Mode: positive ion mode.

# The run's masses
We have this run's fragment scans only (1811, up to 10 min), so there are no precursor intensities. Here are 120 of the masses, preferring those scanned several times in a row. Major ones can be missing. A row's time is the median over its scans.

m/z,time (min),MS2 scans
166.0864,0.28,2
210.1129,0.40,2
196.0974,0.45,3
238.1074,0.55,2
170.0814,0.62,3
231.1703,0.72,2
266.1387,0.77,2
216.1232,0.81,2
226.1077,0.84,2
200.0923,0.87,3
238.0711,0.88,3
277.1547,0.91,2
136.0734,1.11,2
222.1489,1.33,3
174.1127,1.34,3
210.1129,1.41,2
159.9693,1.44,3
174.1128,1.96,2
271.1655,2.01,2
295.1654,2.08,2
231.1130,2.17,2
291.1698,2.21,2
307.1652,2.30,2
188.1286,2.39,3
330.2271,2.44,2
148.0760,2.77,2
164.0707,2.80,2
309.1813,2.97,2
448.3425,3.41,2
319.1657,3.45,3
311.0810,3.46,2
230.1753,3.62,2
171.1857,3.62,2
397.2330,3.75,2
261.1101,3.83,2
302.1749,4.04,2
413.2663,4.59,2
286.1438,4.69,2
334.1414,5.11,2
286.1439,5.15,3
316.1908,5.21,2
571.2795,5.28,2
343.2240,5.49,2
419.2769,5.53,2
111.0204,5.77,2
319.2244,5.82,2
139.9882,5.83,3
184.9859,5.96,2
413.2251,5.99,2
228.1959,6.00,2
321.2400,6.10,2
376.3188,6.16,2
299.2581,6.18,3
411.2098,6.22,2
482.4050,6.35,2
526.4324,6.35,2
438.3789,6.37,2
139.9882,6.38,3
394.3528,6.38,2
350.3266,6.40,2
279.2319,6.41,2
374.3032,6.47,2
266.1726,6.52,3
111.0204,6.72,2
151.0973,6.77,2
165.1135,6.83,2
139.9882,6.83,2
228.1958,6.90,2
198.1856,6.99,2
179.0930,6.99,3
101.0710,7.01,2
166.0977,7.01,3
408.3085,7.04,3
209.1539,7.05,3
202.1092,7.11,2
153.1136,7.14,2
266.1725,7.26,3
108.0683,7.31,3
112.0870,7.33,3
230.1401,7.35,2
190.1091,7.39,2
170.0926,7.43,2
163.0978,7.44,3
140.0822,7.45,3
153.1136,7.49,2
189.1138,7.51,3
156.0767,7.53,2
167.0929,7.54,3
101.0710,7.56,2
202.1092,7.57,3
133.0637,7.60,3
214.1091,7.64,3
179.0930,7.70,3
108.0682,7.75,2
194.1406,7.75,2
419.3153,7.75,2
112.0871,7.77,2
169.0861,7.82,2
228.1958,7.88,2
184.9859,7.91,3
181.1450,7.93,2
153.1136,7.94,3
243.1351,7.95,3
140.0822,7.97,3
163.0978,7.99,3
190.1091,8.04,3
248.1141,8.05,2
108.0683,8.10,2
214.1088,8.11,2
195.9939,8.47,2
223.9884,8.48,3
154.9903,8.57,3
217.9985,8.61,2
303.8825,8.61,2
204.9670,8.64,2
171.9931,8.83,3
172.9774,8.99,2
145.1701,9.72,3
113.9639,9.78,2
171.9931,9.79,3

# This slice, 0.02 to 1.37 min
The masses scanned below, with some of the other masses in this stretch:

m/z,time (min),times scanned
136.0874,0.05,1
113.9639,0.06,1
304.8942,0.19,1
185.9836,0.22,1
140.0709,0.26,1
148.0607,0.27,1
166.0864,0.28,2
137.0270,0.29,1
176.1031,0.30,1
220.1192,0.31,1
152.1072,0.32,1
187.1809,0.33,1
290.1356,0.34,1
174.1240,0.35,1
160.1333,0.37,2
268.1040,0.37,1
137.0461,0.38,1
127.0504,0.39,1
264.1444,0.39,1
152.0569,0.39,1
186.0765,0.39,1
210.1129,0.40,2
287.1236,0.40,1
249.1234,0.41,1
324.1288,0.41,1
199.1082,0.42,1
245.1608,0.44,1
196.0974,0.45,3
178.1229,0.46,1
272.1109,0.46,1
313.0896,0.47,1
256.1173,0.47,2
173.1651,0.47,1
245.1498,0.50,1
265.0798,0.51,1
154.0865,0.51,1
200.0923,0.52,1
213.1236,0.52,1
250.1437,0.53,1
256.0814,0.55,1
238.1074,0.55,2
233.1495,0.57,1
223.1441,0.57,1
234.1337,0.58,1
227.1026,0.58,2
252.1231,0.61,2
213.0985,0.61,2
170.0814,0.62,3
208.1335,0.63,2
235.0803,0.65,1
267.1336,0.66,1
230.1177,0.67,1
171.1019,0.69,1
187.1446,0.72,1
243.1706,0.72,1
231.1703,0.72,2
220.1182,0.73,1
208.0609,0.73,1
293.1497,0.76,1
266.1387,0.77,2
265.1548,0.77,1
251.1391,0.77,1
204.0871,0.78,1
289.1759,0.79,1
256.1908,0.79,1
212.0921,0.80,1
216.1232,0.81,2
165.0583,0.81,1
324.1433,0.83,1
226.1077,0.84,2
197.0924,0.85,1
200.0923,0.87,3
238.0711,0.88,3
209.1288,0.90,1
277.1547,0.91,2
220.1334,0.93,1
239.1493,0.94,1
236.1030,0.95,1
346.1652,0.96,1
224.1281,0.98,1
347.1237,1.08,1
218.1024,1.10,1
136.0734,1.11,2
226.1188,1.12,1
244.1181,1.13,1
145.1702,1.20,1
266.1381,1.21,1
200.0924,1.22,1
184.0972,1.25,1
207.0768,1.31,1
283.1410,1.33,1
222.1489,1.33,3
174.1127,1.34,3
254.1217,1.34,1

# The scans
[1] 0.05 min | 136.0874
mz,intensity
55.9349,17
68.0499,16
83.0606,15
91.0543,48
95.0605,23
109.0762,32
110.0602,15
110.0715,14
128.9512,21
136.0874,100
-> Precursor loses HCN to 109.0762. Peaks explained: 109.0762 C6H9N2+, 95.0605 C5H7N2+, 83.0606 C4H7N2+, 68.0499 C4H6N+. Best ion formula, uncertain: C7H10N3+.

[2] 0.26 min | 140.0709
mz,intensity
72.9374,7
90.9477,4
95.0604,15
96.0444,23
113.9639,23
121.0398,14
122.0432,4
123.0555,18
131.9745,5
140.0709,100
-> Best ion formula, uncertain: C7H10NO2+. The call may need more than this one scan.

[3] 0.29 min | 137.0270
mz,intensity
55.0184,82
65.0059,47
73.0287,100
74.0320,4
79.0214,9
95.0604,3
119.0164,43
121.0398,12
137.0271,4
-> Precursor loses H2O to 119.0164. Assigned ions: 73.0287 C3H5O2+, 65.0059 CH5OS+, 55.0184 C3H3O+. Likely 3-methylsulfinylpropanoic acid, C[S+]([O-])CCC(=O)O (C4H8O3S, [M+H]+). Class: Sulfoxides.
Chance of each structure for C4H8O3S [M+H]+: 0.72 3-methylsulfinylpropanoic acid, C[S+]([O-])CCC(=O)O; 0.28 not listed

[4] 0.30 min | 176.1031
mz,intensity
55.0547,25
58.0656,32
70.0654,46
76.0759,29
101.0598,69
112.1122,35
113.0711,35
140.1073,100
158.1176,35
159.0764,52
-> Precursor loses NH3 to 159.0764. Peaks explained: 159.0764 C6H11N2O3+, 101.0598 C5H9O2+. Ion C6H14N3O3+, likely [M+H]+ of C6H13N3O3; structure open.
Chance of each structure for C6H13N3O3 [M+H]+: 0.42 Citrulline, NC(=O)NCCCC(N)C(=O)O; 0.58 not listed

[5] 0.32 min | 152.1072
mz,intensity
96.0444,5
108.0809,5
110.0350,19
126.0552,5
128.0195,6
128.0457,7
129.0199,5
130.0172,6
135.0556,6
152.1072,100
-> Precursor loses C4H8 to 96.0444. Fragments: 108.0809 C7H10N+, 96.0444 C5H6NO+. Best ion formula, uncertain: C9H14NO+.

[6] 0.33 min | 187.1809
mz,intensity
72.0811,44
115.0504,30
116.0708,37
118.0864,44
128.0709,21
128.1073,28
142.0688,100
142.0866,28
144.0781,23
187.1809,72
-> Precursor loses C3H9N to 128.1073. Best ion formula, uncertain: C10H23N2O+. The call may need more than this one scan. Much of the strong signal is not assigned to this ion.

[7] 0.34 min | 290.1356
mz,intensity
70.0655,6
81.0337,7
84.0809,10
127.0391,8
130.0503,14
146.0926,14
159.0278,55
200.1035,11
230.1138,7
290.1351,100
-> Precursor loses C2H4O2 to 230.1138. Best ion formula, uncertain: C11H20N3O6+. A better scan would help confirm this.

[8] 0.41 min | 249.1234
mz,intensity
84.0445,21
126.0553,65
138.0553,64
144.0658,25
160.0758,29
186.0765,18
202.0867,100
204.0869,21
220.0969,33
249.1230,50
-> Composition C13H17N2O3+; not identified further. A better scan would help confirm this.

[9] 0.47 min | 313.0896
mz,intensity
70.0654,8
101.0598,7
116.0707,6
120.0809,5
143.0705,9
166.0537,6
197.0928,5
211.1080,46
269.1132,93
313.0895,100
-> Composition C12H18NaO8+; not identified further. Another ion of the same compound would help confirm this. Much of the strong signal is not assigned to this ion.

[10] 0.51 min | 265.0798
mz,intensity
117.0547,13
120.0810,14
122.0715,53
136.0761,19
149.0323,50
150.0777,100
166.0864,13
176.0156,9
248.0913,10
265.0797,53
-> Composition C10H14N2NaO5+; not identified further.

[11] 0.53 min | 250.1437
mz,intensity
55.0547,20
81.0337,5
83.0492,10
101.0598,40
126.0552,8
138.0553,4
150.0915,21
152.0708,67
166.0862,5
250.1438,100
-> Peaks explained: 152.0708 C8H10NO2+, 150.0915 C9H12NO+, 101.0598 C5H9O2+. Composition C14H20NO3+; not identified further.

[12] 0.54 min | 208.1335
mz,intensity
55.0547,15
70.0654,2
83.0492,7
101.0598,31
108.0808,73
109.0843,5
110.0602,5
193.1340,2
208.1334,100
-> Fragment formulas: 108.0808 C7H10N+, 101.0598 C5H9O2+, 83.0492 C5H7O+, 55.0547 C4H7+. Composition C12H18NO2+; not identified further.

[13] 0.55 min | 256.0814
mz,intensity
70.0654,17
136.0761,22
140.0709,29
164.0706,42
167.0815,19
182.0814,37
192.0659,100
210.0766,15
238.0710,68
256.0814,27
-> Fragment formulas: 238.0710 C11H12NO5+, 192.0659 C10H10NO3+, 182.0814 C9H12NO3+, 164.0706 C9H10NO2+. Ion C11H14NO6+, likely [M+H]+ of C11H13NO6; structure open. Class: Carboxylic acids and derivatives.
Chance of each structure for C11H13NO6 [M+H]+: 0.11 2-(3,4-dimethyl-2,5-dioxopyrrol-1-yl)pentanedioic acid, CC1=C(C)C(=O)N(C(CCC(=O)O)C(=O)O)C1=O; 0.89 not listed

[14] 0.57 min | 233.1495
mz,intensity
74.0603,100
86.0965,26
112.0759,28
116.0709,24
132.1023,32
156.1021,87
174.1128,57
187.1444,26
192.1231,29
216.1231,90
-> Peaks explained: 216.1231 C10H18NO4+, 156.1021 C8H14NO2+, 74.0603 C3H8NO+. Ion C10H21N2O4+, likely [M+H]+ of C10H20N2O4; structure open. Class: Carboxylic acids and derivatives.

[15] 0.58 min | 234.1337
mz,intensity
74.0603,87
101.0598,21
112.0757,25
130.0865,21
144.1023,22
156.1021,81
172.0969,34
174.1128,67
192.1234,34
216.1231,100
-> Peaks explained: 216.1231 C10H18NO4+, 74.0603 C3H8NO+. Ion C10H20NO5+, likely [M+H]+ of C10H19NO5; structure open.

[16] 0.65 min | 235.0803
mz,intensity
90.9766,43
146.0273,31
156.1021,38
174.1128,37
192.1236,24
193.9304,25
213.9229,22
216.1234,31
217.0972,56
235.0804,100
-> Composition C8H12N4NaO3+; not identified further. Another ion of the same compound would help confirm this.

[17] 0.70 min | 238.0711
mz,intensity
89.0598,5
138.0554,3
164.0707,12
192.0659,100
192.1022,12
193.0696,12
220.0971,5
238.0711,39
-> Fragment formulas: 192.0659 C10H10NO3+, 164.0707 C9H10NO2+. Ion C11H12NO5+, likely [M+H]+ of C11H11NO5; structure open.

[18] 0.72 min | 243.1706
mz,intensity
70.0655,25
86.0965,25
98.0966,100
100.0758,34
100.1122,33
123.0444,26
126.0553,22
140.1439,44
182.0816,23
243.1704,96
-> Best ion formula, uncertain: C12H23N2O3+. A better scan would help confirm this.

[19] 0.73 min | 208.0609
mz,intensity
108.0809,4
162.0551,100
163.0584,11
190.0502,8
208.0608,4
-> Ion C10H10NO4+, likely [M+H]+ of C10H9NO4; structure open.

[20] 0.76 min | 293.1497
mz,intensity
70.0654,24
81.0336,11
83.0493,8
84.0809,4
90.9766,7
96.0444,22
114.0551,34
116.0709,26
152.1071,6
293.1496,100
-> Best ion formula, uncertain: C15H21N2O4+. Another ion of the same compound would help confirm this.

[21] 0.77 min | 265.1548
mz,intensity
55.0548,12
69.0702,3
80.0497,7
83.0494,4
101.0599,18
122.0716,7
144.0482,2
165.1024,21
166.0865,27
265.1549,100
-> Peaks explained: 166.0865 C9H12NO2+, 165.1024 C9H13N2O+. Composition C14H21N2O3+; not identified further.

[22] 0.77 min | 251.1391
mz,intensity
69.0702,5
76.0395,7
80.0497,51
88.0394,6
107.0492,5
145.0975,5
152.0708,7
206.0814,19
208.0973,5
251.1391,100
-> Peaks explained: 206.0814 C11H12NO3+, 152.0708 C8H10NO2+, 80.0497 C5H6N+, 76.0395 C2H6NO2+. Composition C13H19N2O3+; not identified further.

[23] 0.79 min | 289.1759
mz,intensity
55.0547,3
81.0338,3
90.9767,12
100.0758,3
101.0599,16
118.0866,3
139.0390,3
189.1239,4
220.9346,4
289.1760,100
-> Composition C13H25N2O5+; not identified further. Class: Carboxylic acids and derivatives. A better scan would help confirm this.

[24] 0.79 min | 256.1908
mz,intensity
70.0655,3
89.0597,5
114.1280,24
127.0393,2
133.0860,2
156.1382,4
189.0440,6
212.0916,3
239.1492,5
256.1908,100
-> Assigned ions: 156.1382 C9H18NO+, 127.0393 C6H7O3+, 114.1280 C7H16N+, 70.0655 C4H8N+. Ion C14H26NO3+, likely [M+H]+ of C14H25NO3; structure open.

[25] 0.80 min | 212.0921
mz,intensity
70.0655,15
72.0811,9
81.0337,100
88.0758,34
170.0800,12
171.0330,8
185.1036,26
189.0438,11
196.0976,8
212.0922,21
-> Assigned ions: 88.0758 C4H10NO+, 81.0337 C5H5O+, 72.0811 C4H10N+, 70.0655 C4H8N+. Ion C10H14NO4+, likely [M+H]+ of C10H13NO4; structure open.

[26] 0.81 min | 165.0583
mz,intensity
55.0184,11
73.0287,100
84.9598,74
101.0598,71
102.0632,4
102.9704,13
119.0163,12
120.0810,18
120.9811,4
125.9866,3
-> Precursor loses C2H6O to 119.0163. Fragments with one fitting formula: 101.0598 C5H9O2+, 73.0287 C3H5O2+. No formula scored well. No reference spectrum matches.

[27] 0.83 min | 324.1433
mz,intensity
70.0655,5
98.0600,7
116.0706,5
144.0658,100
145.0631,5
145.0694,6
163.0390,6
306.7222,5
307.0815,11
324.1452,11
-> Fragments with one fitting formula: 144.0658 C6H10NO3+, 116.0706 C5H10NO2+, 98.0600 C5H8NO+, 70.0655 C4H8N+. Candidate ion formulas, none certain: C16H22NO6+, score 0.26. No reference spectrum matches.

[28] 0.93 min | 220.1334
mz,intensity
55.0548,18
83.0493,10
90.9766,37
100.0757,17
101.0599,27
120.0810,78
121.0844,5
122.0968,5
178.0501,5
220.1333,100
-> Fragment formulas: 122.0968 C8H12N+, 120.0810 C8H10N+, 101.0599 C5H9O2+, 100.0757 C5H10NO+, 83.0493 C5H7O+, 55.0548 C4H7+. Composition C13H18NO2+; not identified further.

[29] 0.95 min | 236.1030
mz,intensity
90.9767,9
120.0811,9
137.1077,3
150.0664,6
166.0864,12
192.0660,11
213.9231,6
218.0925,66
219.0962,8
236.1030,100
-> Assigned ions: 218.0925 C11H12N3O2+, 192.0660 C10H10NO3+, 166.0864 C9H12NO2+. Ion C11H14N3O3+, likely [M+H]+ of C11H13N3O3; structure open. Class: Carboxylic acids and derivatives.
Chance of each structure for C11H13N3O3 [M+H]+: 0.49 4-[(2-oxo-1,3-dihydrobenzimidazol-5-yl)amino]butanoic acid, O=C(O)CCCNc1ccc2[nH]c(=O)[nH]c2c1; 0.51 not listed

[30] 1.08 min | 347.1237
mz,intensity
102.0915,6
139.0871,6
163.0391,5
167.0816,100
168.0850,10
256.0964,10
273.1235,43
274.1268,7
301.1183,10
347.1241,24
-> Fragment formulas: 301.1183 C16H17N2O4+, 273.1235 C15H17N2O3+, 167.0816 C8H11N2O2+. Ion C17H19N2O6+, likely [M+H]+ of C17H18N2O6; structure open.

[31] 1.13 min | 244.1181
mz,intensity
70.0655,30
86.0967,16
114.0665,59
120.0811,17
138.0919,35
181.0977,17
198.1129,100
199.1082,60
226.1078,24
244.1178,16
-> Assigned ions: 198.1129 C10H16NO3+, 138.0919 C8H12NO+, 70.0655 C4H8N+. Ion C11H18NO5+, likely [M+H]+ of C11H17NO5; structure open. Class: Carboxylic acids and derivatives.
Chance of each structure for C11H17NO5 [M+H]+: 0.08 O=C(O)CCCC(C(=O)O)N1CCCCC1=O (in silico); 0.05 CC(C)C(NC(=O)CC=CCC(=O)O)C(=O)O (in silico); 0.87 not listed

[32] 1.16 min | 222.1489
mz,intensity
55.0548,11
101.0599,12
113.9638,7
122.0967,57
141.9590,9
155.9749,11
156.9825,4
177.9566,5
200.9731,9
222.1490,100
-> Fragments: 122.0967 C8H12N+, 101.0599 C5H9O2+, 55.0548 C4H7+. Composition C13H20NO2+; not identified further.

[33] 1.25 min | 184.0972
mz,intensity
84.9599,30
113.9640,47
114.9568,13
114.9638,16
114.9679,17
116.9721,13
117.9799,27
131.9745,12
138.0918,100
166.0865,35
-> Precursor loses H2O to 166.0865, CH2O2 to 138.0918. Assigned product ions: 166.0865 C9H12NO2+, 138.0918 C8H12NO+. Best ion formula, uncertain: C9H14NO3+. Much of the strong signal is not assigned to this ion.

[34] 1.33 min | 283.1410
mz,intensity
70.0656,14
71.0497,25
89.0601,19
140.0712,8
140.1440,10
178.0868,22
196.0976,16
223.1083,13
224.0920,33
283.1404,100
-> Fragments with one fitting formula: 140.1440 C9H18N+, 140.0712 C7H10NO2+, 89.0601 C4H9O2+, 71.0497 C4H7O+, 70.0656 C4H8N+. Often a marker: 89.0601 (polyethylene glycol unit), 70.0656 (proline immonium); isomers are possible. No formula scored well. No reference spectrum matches.

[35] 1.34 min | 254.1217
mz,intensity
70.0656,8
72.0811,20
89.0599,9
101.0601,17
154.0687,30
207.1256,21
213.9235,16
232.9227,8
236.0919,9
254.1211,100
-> Best ion formula, uncertain: C12H17N2O4+. The selected precursor is its M+1 isotope peak.

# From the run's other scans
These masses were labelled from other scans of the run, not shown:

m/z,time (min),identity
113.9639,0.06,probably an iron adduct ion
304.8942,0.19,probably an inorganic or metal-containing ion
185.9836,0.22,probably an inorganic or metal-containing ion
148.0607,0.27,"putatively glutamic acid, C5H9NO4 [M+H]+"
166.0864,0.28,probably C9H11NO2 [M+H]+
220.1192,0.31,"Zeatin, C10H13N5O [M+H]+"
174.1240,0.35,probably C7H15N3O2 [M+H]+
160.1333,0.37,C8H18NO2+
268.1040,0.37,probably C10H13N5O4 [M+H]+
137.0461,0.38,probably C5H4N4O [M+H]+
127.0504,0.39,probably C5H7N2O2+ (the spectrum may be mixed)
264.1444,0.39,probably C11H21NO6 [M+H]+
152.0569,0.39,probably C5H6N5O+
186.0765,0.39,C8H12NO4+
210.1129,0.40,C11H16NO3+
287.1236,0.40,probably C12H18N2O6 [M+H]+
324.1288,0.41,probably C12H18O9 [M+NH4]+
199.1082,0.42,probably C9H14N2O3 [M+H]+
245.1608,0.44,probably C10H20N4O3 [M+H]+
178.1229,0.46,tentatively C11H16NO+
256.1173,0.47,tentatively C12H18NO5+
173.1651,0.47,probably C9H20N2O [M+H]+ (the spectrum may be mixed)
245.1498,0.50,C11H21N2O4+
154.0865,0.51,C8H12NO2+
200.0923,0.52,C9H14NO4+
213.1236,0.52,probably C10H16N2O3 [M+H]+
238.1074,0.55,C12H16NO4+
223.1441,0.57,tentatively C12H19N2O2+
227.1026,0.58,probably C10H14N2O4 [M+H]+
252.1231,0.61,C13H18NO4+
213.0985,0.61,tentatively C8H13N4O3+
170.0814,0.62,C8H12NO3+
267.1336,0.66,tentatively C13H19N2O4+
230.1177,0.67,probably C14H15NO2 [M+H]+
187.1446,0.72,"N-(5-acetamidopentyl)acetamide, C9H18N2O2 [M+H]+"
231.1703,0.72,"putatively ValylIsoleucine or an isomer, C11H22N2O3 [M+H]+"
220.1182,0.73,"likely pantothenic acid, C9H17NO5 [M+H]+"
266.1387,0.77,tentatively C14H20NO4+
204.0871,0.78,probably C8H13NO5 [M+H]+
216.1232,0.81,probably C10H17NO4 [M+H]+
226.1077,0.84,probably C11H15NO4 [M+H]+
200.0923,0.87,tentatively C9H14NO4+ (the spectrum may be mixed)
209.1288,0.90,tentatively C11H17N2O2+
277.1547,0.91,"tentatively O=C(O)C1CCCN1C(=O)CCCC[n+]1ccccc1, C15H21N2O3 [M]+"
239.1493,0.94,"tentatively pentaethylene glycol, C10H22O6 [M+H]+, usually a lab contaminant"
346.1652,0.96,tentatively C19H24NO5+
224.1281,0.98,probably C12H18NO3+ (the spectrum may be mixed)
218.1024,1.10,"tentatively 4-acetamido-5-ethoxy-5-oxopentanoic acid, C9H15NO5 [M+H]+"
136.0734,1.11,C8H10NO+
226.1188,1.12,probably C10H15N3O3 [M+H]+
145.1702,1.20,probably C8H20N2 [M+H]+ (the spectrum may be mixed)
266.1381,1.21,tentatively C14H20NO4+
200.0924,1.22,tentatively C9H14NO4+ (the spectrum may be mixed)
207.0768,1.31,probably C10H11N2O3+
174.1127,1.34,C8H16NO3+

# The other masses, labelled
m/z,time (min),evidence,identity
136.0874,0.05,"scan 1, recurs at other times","tentatively C7H10N3+ (perhaps background, or a peak's tail)"
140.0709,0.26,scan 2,tentatively C7H10NO2+
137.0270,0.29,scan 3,"likely 3-methylsulfinylpropanoic acid, C4H8O3S [M+H]+"
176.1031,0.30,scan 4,probably C6H13N3O3 [M+H]+
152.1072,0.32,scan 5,tentatively C9H14NO+
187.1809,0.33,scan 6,tentatively C10H23N2O+ (the spectrum may be mixed)
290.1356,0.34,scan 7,tentatively C11H20N3O6+
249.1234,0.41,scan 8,probably C13H17N2O3+
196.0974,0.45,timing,probably [M+H-NH3]+ of the molecule that gives 213.1236 (C10H16N2O3)
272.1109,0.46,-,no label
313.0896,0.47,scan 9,probably C12H18NaO8+ (the spectrum may be mixed)
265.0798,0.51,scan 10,probably C10H14N2NaO5+
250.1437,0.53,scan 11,C14H20NO3+
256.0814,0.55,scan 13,probably C11H13NO6 [M+H]+
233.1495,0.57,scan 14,probably C10H20N2O4 [M+H]+
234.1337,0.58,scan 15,probably C10H19NO5 [M+H]+
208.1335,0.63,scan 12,C12H18NO2+
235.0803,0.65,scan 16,probably C8H12N4NaO3+
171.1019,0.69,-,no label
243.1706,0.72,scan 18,tentatively C12H23N2O3+
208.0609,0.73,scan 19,probably C10H9NO4 [M+H]+
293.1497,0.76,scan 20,tentatively C15H21N2O4+
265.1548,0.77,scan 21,C14H21N2O3+
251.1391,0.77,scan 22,C13H19N2O3+
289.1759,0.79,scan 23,probably C13H25N2O5+
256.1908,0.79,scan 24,probably C14H25NO3 [M+H]+
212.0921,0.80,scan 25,probably C10H13NO4 [M+H]+
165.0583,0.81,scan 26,no label
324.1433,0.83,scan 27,no label
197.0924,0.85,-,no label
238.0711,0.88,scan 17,probably C11H11NO5 [M+H]+
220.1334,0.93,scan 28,C13H18NO2+
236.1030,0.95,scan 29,probably C11H13N3O3 [M+H]+
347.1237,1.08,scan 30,probably C17H18N2O6 [M+H]+
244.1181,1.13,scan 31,probably C11H17NO5 [M+H]+
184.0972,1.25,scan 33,tentatively C9H14NO3+ (the spectrum may be mixed)
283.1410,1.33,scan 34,no label
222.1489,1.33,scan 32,C13H20NO2+
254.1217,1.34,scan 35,perhaps an isotope peak of C12H17N2O4+

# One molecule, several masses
- At 0.52 min, 2 masses probably come from one molecule, C10H16N2O3: 213.1236 [M+H]+ and 196.0974 [M+H-NH3]+.